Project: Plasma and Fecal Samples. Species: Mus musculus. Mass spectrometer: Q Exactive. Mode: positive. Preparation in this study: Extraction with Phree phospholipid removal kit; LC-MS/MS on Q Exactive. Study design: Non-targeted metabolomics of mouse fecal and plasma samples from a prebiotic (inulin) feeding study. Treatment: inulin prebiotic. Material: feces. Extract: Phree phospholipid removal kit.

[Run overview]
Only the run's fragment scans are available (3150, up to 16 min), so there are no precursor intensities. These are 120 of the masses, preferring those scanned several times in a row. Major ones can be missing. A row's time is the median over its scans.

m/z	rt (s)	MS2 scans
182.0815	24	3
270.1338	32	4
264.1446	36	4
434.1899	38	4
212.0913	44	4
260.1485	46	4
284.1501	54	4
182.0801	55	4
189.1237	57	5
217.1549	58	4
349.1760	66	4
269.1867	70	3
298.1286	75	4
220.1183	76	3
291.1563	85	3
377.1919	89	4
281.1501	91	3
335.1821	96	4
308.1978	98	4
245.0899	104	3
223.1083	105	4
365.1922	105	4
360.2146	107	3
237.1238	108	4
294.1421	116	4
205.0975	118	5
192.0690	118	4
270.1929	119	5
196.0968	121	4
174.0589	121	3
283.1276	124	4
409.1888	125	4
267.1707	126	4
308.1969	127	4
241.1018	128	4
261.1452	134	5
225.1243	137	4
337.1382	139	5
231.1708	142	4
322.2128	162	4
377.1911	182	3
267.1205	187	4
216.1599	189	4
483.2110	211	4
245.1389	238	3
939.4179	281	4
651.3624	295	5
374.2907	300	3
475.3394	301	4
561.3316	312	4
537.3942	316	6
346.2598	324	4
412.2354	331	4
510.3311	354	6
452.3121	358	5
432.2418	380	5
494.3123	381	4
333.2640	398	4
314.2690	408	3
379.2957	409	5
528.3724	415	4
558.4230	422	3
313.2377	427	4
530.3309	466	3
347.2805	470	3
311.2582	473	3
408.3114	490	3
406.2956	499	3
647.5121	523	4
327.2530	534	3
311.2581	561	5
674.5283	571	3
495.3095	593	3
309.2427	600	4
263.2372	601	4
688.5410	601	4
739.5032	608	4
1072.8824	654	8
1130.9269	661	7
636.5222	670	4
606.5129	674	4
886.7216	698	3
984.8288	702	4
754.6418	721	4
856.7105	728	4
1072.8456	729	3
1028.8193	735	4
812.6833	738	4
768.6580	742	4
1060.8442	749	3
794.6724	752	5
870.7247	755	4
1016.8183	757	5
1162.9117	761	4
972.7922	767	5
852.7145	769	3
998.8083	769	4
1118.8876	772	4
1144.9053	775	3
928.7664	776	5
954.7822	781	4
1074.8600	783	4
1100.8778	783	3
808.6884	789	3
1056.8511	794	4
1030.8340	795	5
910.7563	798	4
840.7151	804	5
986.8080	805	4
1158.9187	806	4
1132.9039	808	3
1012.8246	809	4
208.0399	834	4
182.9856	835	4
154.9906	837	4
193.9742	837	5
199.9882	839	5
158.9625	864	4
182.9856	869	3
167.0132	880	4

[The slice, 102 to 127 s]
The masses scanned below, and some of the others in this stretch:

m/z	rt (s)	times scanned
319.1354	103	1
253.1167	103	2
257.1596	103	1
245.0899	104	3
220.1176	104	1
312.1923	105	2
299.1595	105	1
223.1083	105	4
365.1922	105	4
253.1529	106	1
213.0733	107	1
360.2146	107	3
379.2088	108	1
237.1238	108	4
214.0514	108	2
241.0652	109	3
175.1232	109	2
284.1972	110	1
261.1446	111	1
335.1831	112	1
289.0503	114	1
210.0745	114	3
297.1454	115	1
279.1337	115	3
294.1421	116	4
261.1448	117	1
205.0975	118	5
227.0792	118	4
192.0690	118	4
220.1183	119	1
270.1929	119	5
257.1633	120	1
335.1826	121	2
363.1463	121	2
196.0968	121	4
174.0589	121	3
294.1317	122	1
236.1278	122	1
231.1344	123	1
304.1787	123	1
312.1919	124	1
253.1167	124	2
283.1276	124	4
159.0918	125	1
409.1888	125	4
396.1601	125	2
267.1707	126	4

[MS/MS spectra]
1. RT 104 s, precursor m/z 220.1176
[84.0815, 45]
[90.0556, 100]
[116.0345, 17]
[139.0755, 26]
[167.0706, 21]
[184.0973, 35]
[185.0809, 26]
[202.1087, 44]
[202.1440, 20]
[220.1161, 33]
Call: Composition C9H18NO5+; not identified further. (p = 1.00).
Assigned peaks:
- m/z 84.0815 C5H10N+
- m/z 90.0556 C3H8NO2+
- m/z 116.0345 C4H6NO3+
- m/z 139.0755 C8H11O2+
- m/z 167.0706 C9H11O3+ (2 H2O + NH3 lost)
- m/z 184.0973 C9H14NO3+ (2 H2O lost)
- m/z 185.0809 C9H13O4+ (H2O + NH3 lost)
- m/z 202.1087 C9H16NO4+ (H2O lost)
- m/z 220.1161 precursor

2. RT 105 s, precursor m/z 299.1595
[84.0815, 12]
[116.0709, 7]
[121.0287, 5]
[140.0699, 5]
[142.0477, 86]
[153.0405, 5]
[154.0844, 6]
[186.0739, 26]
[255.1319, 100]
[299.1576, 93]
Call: Fragments with one fitting formula: 116.0709 C5H10NO2+, 84.0815 C5H10N+. No formula scored well. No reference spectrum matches.

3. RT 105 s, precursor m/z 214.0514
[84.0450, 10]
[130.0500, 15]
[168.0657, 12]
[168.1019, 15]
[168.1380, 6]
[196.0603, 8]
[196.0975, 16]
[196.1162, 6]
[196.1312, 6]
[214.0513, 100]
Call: Tentative composition C7H13NNaO3S+.

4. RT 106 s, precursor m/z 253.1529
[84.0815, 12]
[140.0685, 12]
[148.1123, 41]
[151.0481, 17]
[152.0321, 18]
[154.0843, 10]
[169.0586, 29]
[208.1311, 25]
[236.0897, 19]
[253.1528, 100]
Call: Ion C11H22N2NaO3+, likely [M+Na]+ of C11H22N2O3; structure open. (p = 0.87). Likely class: Carboxylic acids and derivatives. This ion alone may not settle the call.
Assigned peaks:
- m/z 84.0815 C5H10N+
- m/z 140.0685 C5H11NNaO2+
- m/z 148.1123 C10H14N+
- m/z 151.0481 C5H8N2NaO2+
- m/z 152.0321 C5H7NNaO3+
- m/z 154.0843 C6H13NNaO2+ (C5H9NO lost)
- m/z 169.0586 C5H10N2NaO3+ (C6H12 lost)
- m/z 208.1311 C10H19NNaO2+ (CH3NO lost)
- m/z 253.1528 precursor

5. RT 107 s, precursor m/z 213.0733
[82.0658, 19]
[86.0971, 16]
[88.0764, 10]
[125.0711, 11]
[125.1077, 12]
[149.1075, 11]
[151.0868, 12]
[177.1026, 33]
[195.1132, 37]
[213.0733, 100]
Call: No formula scored well. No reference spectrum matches.

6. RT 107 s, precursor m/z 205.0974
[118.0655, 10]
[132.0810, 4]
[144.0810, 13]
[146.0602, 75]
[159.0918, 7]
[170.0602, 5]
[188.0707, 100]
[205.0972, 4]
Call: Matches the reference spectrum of Tryptophan. Formula C11H12N2O2, ion [M+H]+, structure NC(Cc1c[nH]c2ccccc12)C(=O)O. The isomer O=C(O)CNCc1c[nH]c2ccccc12 fits about as well.
Assigned peaks:
- m/z 118.0655 C8H8N+ (C3H5NO2 lost)
- m/z 132.0810 C9H10N+ (C2H3NO2 lost)
- m/z 144.0810 C10H10N+ (CH3NO2 lost)
- m/z 146.0602 C9H8NO+ (C2H5NO lost)
- m/z 159.0918 C10H11N2+ (CH2O2 lost)
- m/z 170.0602 C11H8NO+ (H2O + NH3 lost)
- m/z 188.0707 C11H10NO2+ (NH3 lost)
- m/z 205.0972 precursor

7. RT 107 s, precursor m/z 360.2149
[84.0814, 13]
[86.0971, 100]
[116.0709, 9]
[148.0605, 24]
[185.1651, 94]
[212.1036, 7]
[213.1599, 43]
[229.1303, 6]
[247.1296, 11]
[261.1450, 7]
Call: Ion C16H30N3O6+, likely [M+H]+ of C16H29N3O6; structure open. (p = 0.98). Likely class: Polypeptides.
Chance of each structure for C16H29N3O6 [M+H]+:
- 0.18 Leu-Val-Glu, CC(C)CC(N)C(=O)NC(C(=O)NC(CCC(=O)O)C(=O)O)C(C)C
- 0.09 Ile-Val-Glu, CCC(C)C(N)C(=O)NC(C(=O)NC(CCC(=O)O)C(=O)O)C(C)C
- 0.04 Val-Leu-Glu, CC(C)CC(NC(=O)C(N)C(C)C)C(=O)NC(CCC(=O)O)C(=O)O
- 0.69 none of these
Assigned peaks:
- m/z 84.0814 C5H10N+
- m/z 86.0971 C5H12N+
- m/z 116.0709 C5H10NO2+
- m/z 148.0605 C5H10NO4+
- m/z 185.1651 C10H21N2O+
- m/z 212.1036 C9H14N3O3+
- m/z 213.1599 C11H21N2O2+
- m/z 247.1296 C10H19N2O5+
- m/z 261.1450 C11H21N2O5+ (C5H9NO lost)

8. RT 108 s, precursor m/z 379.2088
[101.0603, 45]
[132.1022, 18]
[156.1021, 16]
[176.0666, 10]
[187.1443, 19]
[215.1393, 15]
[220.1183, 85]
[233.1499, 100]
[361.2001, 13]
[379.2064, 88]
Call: Ion C16H31N2O8+, likely [M+H]+ of C16H30N2O8; structure open. (p = 0.97). Likely class: Carboxylic acids and derivatives.
Assigned peaks:
- m/z 101.0603 C5H9O2+
- m/z 132.1022 C6H14NO2+
- m/z 156.1021 C8H14NO2+
- m/z 187.1443 C9H19N2O2+
- m/z 215.1393 C10H19N2O3+
- m/z 220.1183 C9H18NO5+
- m/z 233.1499 C10H21N2O4+
- m/z 379.2064 precursor

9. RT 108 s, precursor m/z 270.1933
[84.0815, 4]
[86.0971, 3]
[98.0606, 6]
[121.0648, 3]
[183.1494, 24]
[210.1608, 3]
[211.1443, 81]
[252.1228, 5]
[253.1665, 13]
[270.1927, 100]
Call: [M+H]+ of C12H23N5O2; a weak lead is cyclo(L-Leu-Arg), CC(C)CC1NC(=O)C(CCCNC(=N)N)NC1=O or something close to it. (p = 0.50). Likely class: Carboxylic acids and derivatives.
Chance of each structure for C12H23N5O2 [M+H]+:
- 0.42 cyclo(L-Leu-Arg), CC(C)CC1NC(=O)C(CCCNC(=N)N)NC1=O
- 0.08 CCC(C)C1NC(=O)C(CCCNC(=N)N)NC1=O (in silico)
- 0.50 none of these
Assigned peaks:
- m/z 84.0815 C5H10N+
- m/z 86.0971 C5H12N+
- m/z 98.0606 C5H8NO+
- m/z 183.1494 C10H19N2O+ (C2H5N3O lost)
- m/z 211.1443 C11H19N2O2+ (CH5N3 lost)
- m/z 253.1665 C12H21N4O2+ (NH3 lost)
- m/z 270.1927 precursor

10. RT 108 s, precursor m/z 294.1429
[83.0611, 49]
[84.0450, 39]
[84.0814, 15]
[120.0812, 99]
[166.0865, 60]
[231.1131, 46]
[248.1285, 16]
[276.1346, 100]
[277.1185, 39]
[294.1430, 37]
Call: [M+H]+ of C14H19N3O4; a weak lead is Gln-Phe, NC(=O)CCC(N)C(=O)NC(Cc1ccccc1)C(=O)O or something close to it. (p = 0.67). Likely class: Carboxylic acids and derivatives.
Assigned peaks:
- m/z 83.0611 C4H7N2+
- m/z 84.0450 C4H6NO+
- m/z 84.0814 C5H10N+
- m/z 120.0812 C8H10N+
- m/z 166.0865 C9H12NO2+
- m/z 231.1131 C13H15N2O2+ (CH5NO2 lost)
- m/z 276.1346 C14H18N3O3+ (H2O lost)
- m/z 277.1185 C14H17N2O4+ (NH3 lost)
- m/z 294.1430 precursor

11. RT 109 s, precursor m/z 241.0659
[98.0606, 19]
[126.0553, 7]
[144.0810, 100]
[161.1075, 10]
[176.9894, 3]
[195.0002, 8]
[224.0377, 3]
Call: Likely 2-(1H-indol-3-yl)ethylsulfamic acid, O=S(=O)(O)NCCc1c[nH]c2ccccc12 (C10H12N2O3S, [M+H]+). (p = 0.74).
Chance of each structure for C10H12N2O3S [M+H]+:
- 0.74 2-(1H-indol-3-yl)ethylsulfamic acid, O=S(=O)(O)NCCc1c[nH]c2ccccc12
- 0.26 none of these
Assigned peaks:
- m/z 98.0606 C5H8NO+
- m/z 126.0553 C6H8NO2+
- m/z 144.0810 C10H10N+ (*CCc1c[nH]c2ccccc12)
- m/z 161.1075 C10H13N2+ (*NCCc1c[nH]c2ccccc12)

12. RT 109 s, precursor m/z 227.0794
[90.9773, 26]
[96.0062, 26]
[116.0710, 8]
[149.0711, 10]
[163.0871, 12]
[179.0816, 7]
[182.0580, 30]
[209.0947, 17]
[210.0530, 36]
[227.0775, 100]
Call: Appears at about the same time as scan 6, and together they fit one molecule, C11H12N2O2, as [M+H]+ there and [M+Na]+ here. Without that clue: Precursor loses NH3 to 210.0530, CH3NO to 182.0580. Fragments with one fitting formula: 116.0710 C5H10NO2+. No formula scored well. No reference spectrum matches.

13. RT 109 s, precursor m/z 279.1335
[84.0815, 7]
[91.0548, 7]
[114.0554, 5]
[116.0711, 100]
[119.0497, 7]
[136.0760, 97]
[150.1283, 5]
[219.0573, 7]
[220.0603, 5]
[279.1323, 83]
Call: Level 3: C14H18N2O4 | [M+H]+ | tyrosyl-proline or isomer | NC(Cc1ccc(O)cc1)C(=O)N1CCCC1C(=O)O.
Assigned peaks:
- m/z 84.0815 C5H10N+
- m/z 91.0548 C7H7+
- m/z 114.0554 C5H8NO2+
- m/z 116.0711 C5H10NO2+
- m/z 119.0497 C8H7O+
- m/z 136.0760 C8H10NO+
- m/z 279.1323 precursor

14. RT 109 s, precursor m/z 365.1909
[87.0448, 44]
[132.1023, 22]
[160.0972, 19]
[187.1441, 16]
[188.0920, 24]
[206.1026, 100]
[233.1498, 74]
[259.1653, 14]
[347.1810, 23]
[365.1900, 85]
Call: Precursor loses H2O to 347.1810, C5H8O4 to 233.1498. Fragments with one fitting formula: 160.0972 C7H14NO3+, 132.1023 C6H14NO2+, 87.0448 C4H7O2+. Tentative formulas, best first: C15H29N2O8+ 0.45. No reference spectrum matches.

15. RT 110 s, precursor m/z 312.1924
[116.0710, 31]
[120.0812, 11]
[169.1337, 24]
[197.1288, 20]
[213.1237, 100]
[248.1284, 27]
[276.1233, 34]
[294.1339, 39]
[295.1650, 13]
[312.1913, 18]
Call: [M+H]+ of C15H25N3O4; probably Val-pro-pro, CC(C)C(N)C(=O)N1CCCC1C(=O)N1CCCC1C(=O)O or a near isomer. (p = 0.86).
Chance of each structure for C15H25N3O4 [M+H]+:
- 0.45 Val-pro-pro, CC(C)C(N)C(=O)N1CCCC1C(=O)N1CCCC1C(=O)O
- 0.55 none of these
Assigned peaks:
- m/z 116.0710 C5H10NO2+
- m/z 120.0812 C8H10N+
- m/z 169.1337 C9H17N2O+
- m/z 197.1288 C10H17N2O2+
- m/z 213.1237 C10H17N2O3+ (C5H9NO lost)
- m/z 248.1284 C14H18NO3+
- m/z 295.1650 C15H23N2O4+ (NH3 lost)
- m/z 312.1913 precursor

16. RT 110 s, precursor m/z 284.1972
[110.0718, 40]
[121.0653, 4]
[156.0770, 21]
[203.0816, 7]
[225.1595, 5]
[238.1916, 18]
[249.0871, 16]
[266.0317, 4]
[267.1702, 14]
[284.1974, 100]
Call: Ion C14H26N3O3+, likely [M+H]+ of C14H25N3O3; structure open. (p = 0.86). Likely class: Carboxylic acids and derivatives.
Assigned peaks:
- m/z 110.0718 C5H8N3+
- m/z 121.0653 C8H9O+
- m/z 156.0770 C6H10N3O2+
- m/z 225.1595 C12H21N2O2+ (C2H5NO lost)
- m/z 238.1916 C13H24N3O+ (CH2O2 lost)
- m/z 267.1702 C14H23N2O3+ (NH3 lost)
- m/z 284.1974 precursor

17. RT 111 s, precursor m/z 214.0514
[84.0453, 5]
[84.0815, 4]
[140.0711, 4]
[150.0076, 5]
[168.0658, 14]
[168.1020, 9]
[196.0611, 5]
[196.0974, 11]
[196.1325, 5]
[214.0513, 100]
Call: Tentative composition C7H13NNaO3S+.

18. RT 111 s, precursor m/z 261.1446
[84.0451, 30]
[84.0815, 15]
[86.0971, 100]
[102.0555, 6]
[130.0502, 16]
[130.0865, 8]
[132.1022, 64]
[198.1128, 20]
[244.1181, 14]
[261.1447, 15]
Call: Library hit: gamma-Glutamylleucine; C11H20N2O5; [M+H]+; CC(C)CC(N=C(O)CCC(N)C(=O)O)C(=O)O. Regioisomers cannot be ruled out by MS2.
Assigned peaks:
- m/z 84.0451 C4H6NO+
- m/z 86.0971 C5H12N+
- m/z 102.0555 C4H8NO2+
- m/z 130.0502 C5H8NO3+
- m/z 132.1022 C6H14NO2+
- m/z 198.1128 C10H16NO3+ (CH5NO2 lost)
- m/z 244.1181 C11H18NO5+ (NH3 lost)
- m/z 261.1447 precursor

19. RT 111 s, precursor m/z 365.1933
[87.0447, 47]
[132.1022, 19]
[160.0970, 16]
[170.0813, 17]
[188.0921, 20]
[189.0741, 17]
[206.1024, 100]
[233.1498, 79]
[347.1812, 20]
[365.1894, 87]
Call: Tentative formulas, best first: C15H29N2O8+ 0.62. If right, neutral C15H28N2O8, [M+H]+. Assuming C15H29N2O8+: fragment formulas: 347.1812 C15H27N2O7+, 233.1498 C10H21N2O4+, 206.1024 C8H16NO5+, 188.0921 C8H14NO4+, 170.0813 C8H12NO3+, 160.0970 C7H14NO3+, 132.1022 C6H14NO2+, 87.0447 C4H7O2+. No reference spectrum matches.

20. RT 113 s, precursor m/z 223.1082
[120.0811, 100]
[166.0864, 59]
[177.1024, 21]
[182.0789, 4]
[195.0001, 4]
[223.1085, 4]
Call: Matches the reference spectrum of Glycyl-L-phenylalanine. Formula C11H14N2O3, ion [M+H]+, structure NCC(=O)NC(Cc1ccccc1)C(=O)O. A positional isomer or stereoisomer could give the same spectrum. Class: Organic acids and derivatives / Carboxylic acids and derivatives.
Assigned peaks:
- m/z 120.0811 C8H10N+ phenylalanine immonium
- m/z 166.0864 C9H12NO2+ (*NC(Cc1ccccc1)C(=O)O)
- m/z 177.1024 C10H13N2O+ (CH2O2 lost)
- m/z 223.1085 precursor

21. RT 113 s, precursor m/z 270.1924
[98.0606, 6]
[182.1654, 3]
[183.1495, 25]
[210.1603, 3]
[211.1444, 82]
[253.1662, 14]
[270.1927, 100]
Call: [M+H]+ of C12H23N5O2; a weak lead is cyclo(L-Leu-Arg), CC(C)CC1NC(=O)C(CCCNC(=N)N)NC1=O or something close to it. (p = 0.51).
Chance of each structure for C12H23N5O2 [M+H]+:
- 0.36 cyclo(L-Leu-Arg), CC(C)CC1NC(=O)C(CCCNC(=N)N)NC1=O
- 0.08 CCC(C)C1NC(=O)C(CCCNC(=N)N)NC1=O (in silico)
- 0.56 none of these
Assigned peaks:
- m/z 98.0606 C5H8NO+
- m/z 183.1495 C10H19N2O+ (C2H5N3O lost)
- m/z 211.1444 C11H19N2O2+ (CH5N3 lost)
- m/z 253.1662 C12H21N4O2+ (NH3 lost)
- m/z 270.1927 precursor

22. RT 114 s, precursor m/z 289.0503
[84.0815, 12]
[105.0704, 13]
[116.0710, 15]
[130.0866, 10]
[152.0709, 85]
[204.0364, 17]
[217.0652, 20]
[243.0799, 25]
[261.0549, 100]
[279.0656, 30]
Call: Precursor loses CO to 261.0549. Fragments with one fitting formula: 130.0866 C6H12NO2+, 116.0710 C5H10NO2+, 105.0704 C8H9+, 84.0815 C5H10N+. Tentative formulas, best first: C10H13N2O6S+ 0.29. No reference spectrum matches.

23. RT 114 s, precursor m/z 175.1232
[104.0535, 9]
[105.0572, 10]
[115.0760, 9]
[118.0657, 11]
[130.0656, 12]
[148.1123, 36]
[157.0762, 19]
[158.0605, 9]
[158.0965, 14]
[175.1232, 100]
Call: Tentative composition C11H15N2+. (p = 0.75).
Assigned peaks:
- m/z 105.0572 C7H7N+•
- m/z 118.0657 C8H8N+ (C3H7N lost)
- m/z 130.0656 C9H8N+ (C2H7N lost)
- m/z 148.1123 C10H14N+ (HCN lost)
- m/z 158.0965 C11H12N+ (NH3 lost)
- m/z 175.1232 precursor

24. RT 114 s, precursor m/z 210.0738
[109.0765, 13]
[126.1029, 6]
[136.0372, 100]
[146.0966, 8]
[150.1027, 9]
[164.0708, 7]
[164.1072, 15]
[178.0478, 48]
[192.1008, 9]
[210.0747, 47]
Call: Tentative composition C8H13NNaO4+. (p = 0.63).
Assigned peaks:
- m/z 136.0372 C5H7NNaO2+ (C3H6O2 lost)
- m/z 178.0478 C7H9NNaO3+ (CH4O lost)
- m/z 210.0747 precursor

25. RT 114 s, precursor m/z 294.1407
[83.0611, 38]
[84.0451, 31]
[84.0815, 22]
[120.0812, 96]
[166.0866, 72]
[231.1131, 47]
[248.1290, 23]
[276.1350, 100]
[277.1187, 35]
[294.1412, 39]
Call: Fragments with one fitting formula: 84.0815 C5H10N+, 84.0451 C4H6NO+, 83.0611 C4H7N2+. Possible markers: 84.0815 (lysine or pipecolate immonium), 84.0451 (glutamate or glutamine fragment). No formula scored well. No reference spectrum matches.

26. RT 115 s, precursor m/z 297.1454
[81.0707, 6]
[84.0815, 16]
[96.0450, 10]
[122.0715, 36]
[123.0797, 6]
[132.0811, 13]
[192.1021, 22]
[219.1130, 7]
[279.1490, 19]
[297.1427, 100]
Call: Fragments with one fitting formula: 132.0811 C9H10N+, 122.0715 C6H8N3+, 96.0450 C5H6NO+, 84.0815 C5H10N+, 81.0707 C6H9+. Possible markers: 84.0815 (lysine or pipecolate immonium). No formula scored well. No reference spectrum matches.

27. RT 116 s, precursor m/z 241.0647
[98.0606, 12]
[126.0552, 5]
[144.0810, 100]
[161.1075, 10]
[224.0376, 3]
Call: Likely 2-(1H-indol-3-yl)ethylsulfamic acid, O=S(=O)(O)NCCc1c[nH]c2ccccc12 (C10H12N2O3S, [M+H]+). (p = 0.74).
Chance of each structure for C10H12N2O3S [M+H]+:
- 0.74 2-(1H-indol-3-yl)ethylsulfamic acid, O=S(=O)(O)NCCc1c[nH]c2ccccc12
- 0.26 none of these
Assigned peaks:
- m/z 98.0606 C5H8NO+
- m/z 126.0552 C6H8NO2+
- m/z 144.0810 C10H10N+ (*CCc1c[nH]c2ccccc12)
- m/z 161.1075 C10H13N2+ (*NCCc1c[nH]c2ccccc12)

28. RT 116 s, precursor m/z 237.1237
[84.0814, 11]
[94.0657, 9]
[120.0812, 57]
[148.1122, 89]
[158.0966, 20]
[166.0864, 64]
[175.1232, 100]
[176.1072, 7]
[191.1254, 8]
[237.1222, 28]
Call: Composition C12H17N2O3+; not identified further. (p = 0.96).
Assigned peaks:
- m/z 84.0814 C5H10N+
- m/z 94.0657 C6H8N+
- m/z 120.0812 C8H10N+
- m/z 148.1122 C10H14N+ (C2H3NO3 lost)
- m/z 158.0966 C11H12N+ (CH5NO3 lost)
- m/z 166.0864 C9H12NO2+ (C3H5NO lost)
- m/z 175.1232 C11H15N2+ (CH2O3 lost)
- m/z 176.1072 C11H14NO+ (CH3NO2 lost)
- m/z 237.1222 precursor

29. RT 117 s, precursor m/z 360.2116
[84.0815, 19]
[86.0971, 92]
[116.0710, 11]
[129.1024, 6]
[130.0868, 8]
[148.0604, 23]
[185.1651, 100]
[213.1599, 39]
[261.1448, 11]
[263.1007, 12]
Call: Ion C16H30N3O6+, likely [M+H]+ of C16H29N3O6; structure open. (p = 0.97).
Chance of each structure for C16H29N3O6 [M+H]+:
- 0.18 Leu-Val-Glu, CC(C)CC(N)C(=O)NC(C(=O)NC(CCC(=O)O)C(=O)O)C(C)C
- 0.09 Ile-Val-Glu, CCC(C)C(N)C(=O)NC(C(=O)NC(CCC(=O)O)C(=O)O)C(C)C
- 0.04 Val-Leu-Glu, CC(C)CC(NC(=O)C(N)C(C)C)C(=O)NC(CCC(=O)O)C(=O)O
- 0.69 none of these
Assigned peaks:
- m/z 84.0815 C5H10N+
- m/z 86.0971 C5H12N+
- m/z 116.0710 C5H10NO2+
- m/z 129.1024 C6H13N2O+
- m/z 130.0868 C6H12NO2+
- m/z 148.0604 C5H10NO4+
- m/z 185.1651 C10H21N2O+
- m/z 213.1599 C11H21N2O2+
- m/z 261.1448 C11H21N2O5+ (C5H9NO lost)

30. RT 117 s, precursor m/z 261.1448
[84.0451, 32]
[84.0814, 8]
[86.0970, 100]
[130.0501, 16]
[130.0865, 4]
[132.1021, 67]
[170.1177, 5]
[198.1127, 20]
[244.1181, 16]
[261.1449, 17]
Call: Putatively gamma-Glutamylleucine (C11H20N2O5, [M+H]+): CC(C)CC(N=C(O)CCC(N)C(=O)O)C(=O)O Isomers are not excluded.
Assigned peaks:
- m/z 84.0451 C4H6NO+
- m/z 86.0970 C5H12N+
- m/z 130.0501 C5H8NO3+
- m/z 132.1021 C6H14NO2+
- m/z 170.1177 C9H16NO2+ (C2H5NO3 lost)
- m/z 198.1127 C10H16NO3+ (CH5NO2 lost)
- m/z 244.1181 C11H18NO5+ (NH3 lost)
- m/z 261.1449 precursor

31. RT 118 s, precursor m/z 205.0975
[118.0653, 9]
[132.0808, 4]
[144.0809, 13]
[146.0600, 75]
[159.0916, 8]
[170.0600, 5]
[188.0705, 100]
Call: Neutral formula C11H12N2O2 ([M+H]+); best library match Tryptophan, SMILES NC(Cc1c[nH]c2ccccc12)C(=O)O. The spectrum does not separate it from O=C(O)CNCc1c[nH]c2ccccc12. (Indoles and derivatives).
Assigned peaks:
- m/z 118.0653 C8H8N+ (C3H5NO2 lost)
- m/z 132.0808 C9H10N+ (C2H3NO2 lost)
- m/z 144.0809 C10H10N+ (CH3NO2 lost)
- m/z 146.0600 C9H8NO+ (C2H5NO lost)
- m/z 159.0916 C10H11N2+ (CH2O2 lost)
- m/z 170.0600 C11H8NO+ (H2O + NH3 lost)
- m/z 188.0705 C11H10NO2+ (NH3 lost)

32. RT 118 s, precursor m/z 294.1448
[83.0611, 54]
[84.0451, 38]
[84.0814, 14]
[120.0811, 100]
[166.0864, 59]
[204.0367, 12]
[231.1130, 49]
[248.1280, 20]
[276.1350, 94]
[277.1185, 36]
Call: [M+H]+ of C14H19N3O4; a weak lead is Gln-Phe, NC(=O)CCC(N)C(=O)NC(Cc1ccccc1)C(=O)O or something close to it. (p = 0.67). Likely class: Carboxylic acids and derivatives.
Assigned peaks:
- m/z 83.0611 C4H7N2+
- m/z 84.0451 C4H6NO+
- m/z 84.0814 C5H10N+
- m/z 120.0811 C8H10N+
- m/z 166.0864 C9H12NO2+
- m/z 231.1130 C13H15N2O2+ (CH5NO2 lost)
- m/z 276.1350 C14H18N3O3+ (H2O lost)
- m/z 277.1185 C14H17N2O4+ (NH3 lost)

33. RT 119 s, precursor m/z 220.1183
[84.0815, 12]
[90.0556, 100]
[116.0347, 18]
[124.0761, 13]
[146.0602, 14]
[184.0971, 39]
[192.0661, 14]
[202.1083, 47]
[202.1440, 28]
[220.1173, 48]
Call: C9H17NO5, [M+H]+: pantothenic acid or an isomer (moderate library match). CC(C)(CO)C(O)C(=O)NCCC(=O)O.
Assigned peaks:
- m/z 90.0556 C3H8NO2+
- m/z 116.0347 C4H6NO3+
- m/z 124.0761 C7H10NO+
- m/z 184.0971 C9H14NO3+ (2 H2O lost)
- m/z 202.1083 C9H16NO4+ (H2O lost)
- m/z 220.1173 precursor

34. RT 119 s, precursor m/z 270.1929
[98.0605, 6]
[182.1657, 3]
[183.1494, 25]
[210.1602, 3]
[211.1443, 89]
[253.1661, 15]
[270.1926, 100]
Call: [M+H]+ of C12H23N5O2; a weak lead is cyclo(L-Leu-Arg), CC(C)CC1NC(=O)C(CCCNC(=N)N)NC1=O or something close to it. (p = 0.51). Likely class: Carboxylic acids and derivatives.
Chance of each structure for C12H23N5O2 [M+H]+:
- 0.36 cyclo(L-Leu-Arg), CC(C)CC1NC(=O)C(CCCNC(=N)N)NC1=O
- 0.08 CCC(C)C1NC(=O)C(CCCNC(=N)N)NC1=O (in silico)
- 0.56 none of these
Assigned peaks:
- m/z 98.0605 C5H8NO+
- m/z 183.1494 C10H19N2O+ (C2H5N3O lost)
- m/z 211.1443 C11H19N2O2+ (CH5N3 lost)
- m/z 253.1661 C12H21N4O2+ (NH3 lost)
- m/z 270.1926 precursor

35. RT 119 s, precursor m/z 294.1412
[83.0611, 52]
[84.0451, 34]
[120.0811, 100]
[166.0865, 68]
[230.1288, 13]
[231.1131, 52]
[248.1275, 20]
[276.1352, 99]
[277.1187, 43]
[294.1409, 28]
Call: Fragments with one fitting formula: 120.0811 C8H10N+, 84.0451 C4H6NO+, 83.0611 C4H7N2+. Possible markers: 120.0811 (phenylalanine immonium), 84.0451 (glutamate or glutamine fragment). No formula scored well. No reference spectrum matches.

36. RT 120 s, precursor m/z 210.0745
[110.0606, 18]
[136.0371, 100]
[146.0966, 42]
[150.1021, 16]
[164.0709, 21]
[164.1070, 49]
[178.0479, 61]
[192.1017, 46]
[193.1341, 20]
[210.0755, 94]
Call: Tentative composition C8H13NNaO4+. (p = 0.63).
Assigned peaks:
- m/z 110.0606 C6H8NO+
- m/z 136.0371 C5H7NNaO2+ (C3H6O2 lost)
- m/z 178.0479 C7H9NNaO3+ (CH4O lost)
- m/z 210.0755 precursor

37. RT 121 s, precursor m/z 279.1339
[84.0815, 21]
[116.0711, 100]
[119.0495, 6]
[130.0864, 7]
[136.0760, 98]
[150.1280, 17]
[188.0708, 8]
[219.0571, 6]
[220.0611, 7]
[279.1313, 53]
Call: Formula C14H18N2O4, ion [M+H]+. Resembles tyrosyl-proline (NC(Cc1ccc(O)cc1)C(=O)N1CCCC1C(=O)O) but not peak for peak; possibly an isomer.
Assigned peaks:
- m/z 84.0815 C5H10N+
- m/z 116.0711 C5H10NO2+
- m/z 119.0495 C8H7O+
- m/z 136.0760 C8H10NO+
- m/z 279.1313 precursor

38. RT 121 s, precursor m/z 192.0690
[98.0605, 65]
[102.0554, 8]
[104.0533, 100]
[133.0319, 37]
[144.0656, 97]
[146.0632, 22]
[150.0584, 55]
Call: Neutral formula C7H13NO3S ([M+H]+); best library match N-acetyl-dl-methionine, SMILES CSCCC(NC(C)=O)C(=O)O. Ambiguous: CCCC(=O)NC(CS)C(=O)O fits too. Belongs to Organic acids and derivatives > Carboxylic acids and derivatives.
Assigned peaks:
- m/z 98.0605 C5H8NO+ (C2H6O2S lost)
- m/z 102.0554 C4H8NO2+ (C3H6OS lost)
- m/z 104.0533 C4H10NS+ (C3H4O3 lost)
- m/z 133.0319 C5H9O2S+ (C2H5NO lost)
- m/z 144.0656 C6H10NO3+ (CH4S lost)
- m/z 146.0632 C6H12NOS+ (CH2O2 lost)
- m/z 150.0584 C5H12NO2S+ (C2H2O lost)

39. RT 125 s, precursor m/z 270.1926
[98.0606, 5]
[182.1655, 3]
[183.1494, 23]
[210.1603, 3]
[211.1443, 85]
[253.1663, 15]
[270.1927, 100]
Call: [M+H]+ of C12H23N5O2; a weak lead is cyclo(L-Leu-Arg), CC(C)CC1NC(=O)C(CCCNC(=N)N)NC1=O or something close to it. (p = 0.51). Likely class: Carboxylic acids and derivatives.
Chance of each structure for C12H23N5O2 [M+H]+:
- 0.36 cyclo(L-Leu-Arg), CC(C)CC1NC(=O)C(CCCNC(=N)N)NC1=O
- 0.08 CCC(C)C1NC(=O)C(CCCNC(=N)N)NC1=O (in silico)
- 0.56 none of these
Assigned peaks:
- m/z 98.0606 C5H8NO+
- m/z 183.1494 C10H19N2O+ (C2H5N3O lost)
- m/z 211.1443 C11H19N2O2+ (CH5N3 lost)
- m/z 253.1663 C12H21N4O2+ (NH3 lost)
- m/z 270.1927 precursor

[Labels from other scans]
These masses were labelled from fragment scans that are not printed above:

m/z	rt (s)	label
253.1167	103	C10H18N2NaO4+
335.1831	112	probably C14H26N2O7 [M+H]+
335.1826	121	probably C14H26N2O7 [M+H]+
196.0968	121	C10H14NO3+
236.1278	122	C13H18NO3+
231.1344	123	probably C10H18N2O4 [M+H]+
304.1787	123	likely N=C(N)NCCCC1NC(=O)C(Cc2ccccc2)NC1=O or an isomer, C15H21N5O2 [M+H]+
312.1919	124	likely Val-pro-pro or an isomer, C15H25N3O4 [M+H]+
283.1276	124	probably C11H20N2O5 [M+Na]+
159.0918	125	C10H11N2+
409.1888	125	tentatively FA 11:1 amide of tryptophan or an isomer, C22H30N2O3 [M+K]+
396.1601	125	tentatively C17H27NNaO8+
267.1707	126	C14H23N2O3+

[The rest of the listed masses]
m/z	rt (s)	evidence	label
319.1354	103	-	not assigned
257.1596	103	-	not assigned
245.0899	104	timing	probably [M+Na]+ of the molecule that gives 223.1083 (putatively Glycyl-L-phenylalanine)
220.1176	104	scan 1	C9H18NO5+
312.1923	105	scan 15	likely Val-pro-pro or an isomer, C15H25N3O4 [M+H]+
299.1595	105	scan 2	not assigned
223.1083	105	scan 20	putatively Glycyl-L-phenylalanine, C11H14N2O3 [M+H]+
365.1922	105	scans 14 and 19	not assigned
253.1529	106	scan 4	probably C11H22N2O3 [M+Na]+
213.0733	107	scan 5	not assigned
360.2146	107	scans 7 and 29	probably C16H29N3O6 [M+H]+
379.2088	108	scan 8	probably C16H30N2O8 [M+H]+
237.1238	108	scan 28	C12H17N2O3+
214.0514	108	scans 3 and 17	tentatively C7H13NNaO3S+
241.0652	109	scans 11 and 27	likely 2-(1H-indol-3-yl)ethylsulfamic acid, C10H12N2O3S [M+H]+
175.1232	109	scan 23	tentatively C11H15N2+
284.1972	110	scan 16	probably C14H25N3O3 [M+H]+
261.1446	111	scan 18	putatively gamma-Glutamylleucine or an isomer, C11H20N2O5 [M+H]+
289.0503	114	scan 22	not assigned
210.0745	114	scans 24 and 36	tentatively C8H13NNaO4+
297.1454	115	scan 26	not assigned
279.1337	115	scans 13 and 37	tentatively tyrosyl-proline or an isomer, C14H18N2O4 [M+H]+
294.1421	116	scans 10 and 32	tentatively Gln-Phe or an isomer, C14H19N3O4 [M+H]+
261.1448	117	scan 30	putatively gamma-Glutamylleucine or an isomer, C11H20N2O5 [M+H]+
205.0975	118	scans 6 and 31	putatively Tryptophan or an isomer, C11H12N2O2 [M+H]+
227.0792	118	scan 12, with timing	probably [M+Na]+ of the molecule that gives 205.0975 (putatively Tryptophan or an isomer)
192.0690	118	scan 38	putatively N-acetyl-dl-methionine or an isomer, C7H13NO3S [M+H]+
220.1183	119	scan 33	tentatively pantothenic acid or an isomer, C9H17NO5 [M+H]+
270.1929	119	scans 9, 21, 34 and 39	tentatively cyclo(L-Leu-Arg) or an isomer, C12H23N5O2 [M+H]+
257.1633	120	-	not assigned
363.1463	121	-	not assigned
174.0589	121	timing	probably [M+H-H2O]+ of the molecule that gives 192.0690 (putatively N-acetyl-dl-methionine or an isomer)
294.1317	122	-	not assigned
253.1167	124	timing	probably [M+Na]+ of the molecule that gives 231.1344 (C10H18N2O4)

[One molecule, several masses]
- At 105 s, 2 masses probably come from one molecule, putatively Glycyl-L-phenylalanine (C11H14N2O3): 223.1083 [M+H]+ and 245.0899 [M+Na]+.
- At 118 s, 2 masses probably come from one molecule, putatively Tryptophan or an isomer (C11H12N2O2): 205.0975 [M+H]+ and 227.0792 [M+Na]+.
- At 118 s, 2 masses probably come from one molecule, putatively N-acetyl-dl-methionine or an isomer (C7H13NO3S): 192.0690 [M+H]+ and 174.0589 [M+H-H2O]+.
- At 123 s, 2 masses probably come from one molecule, C10H18N2O4: 231.1344 [M+H]+ and 253.1167 [M+Na]+.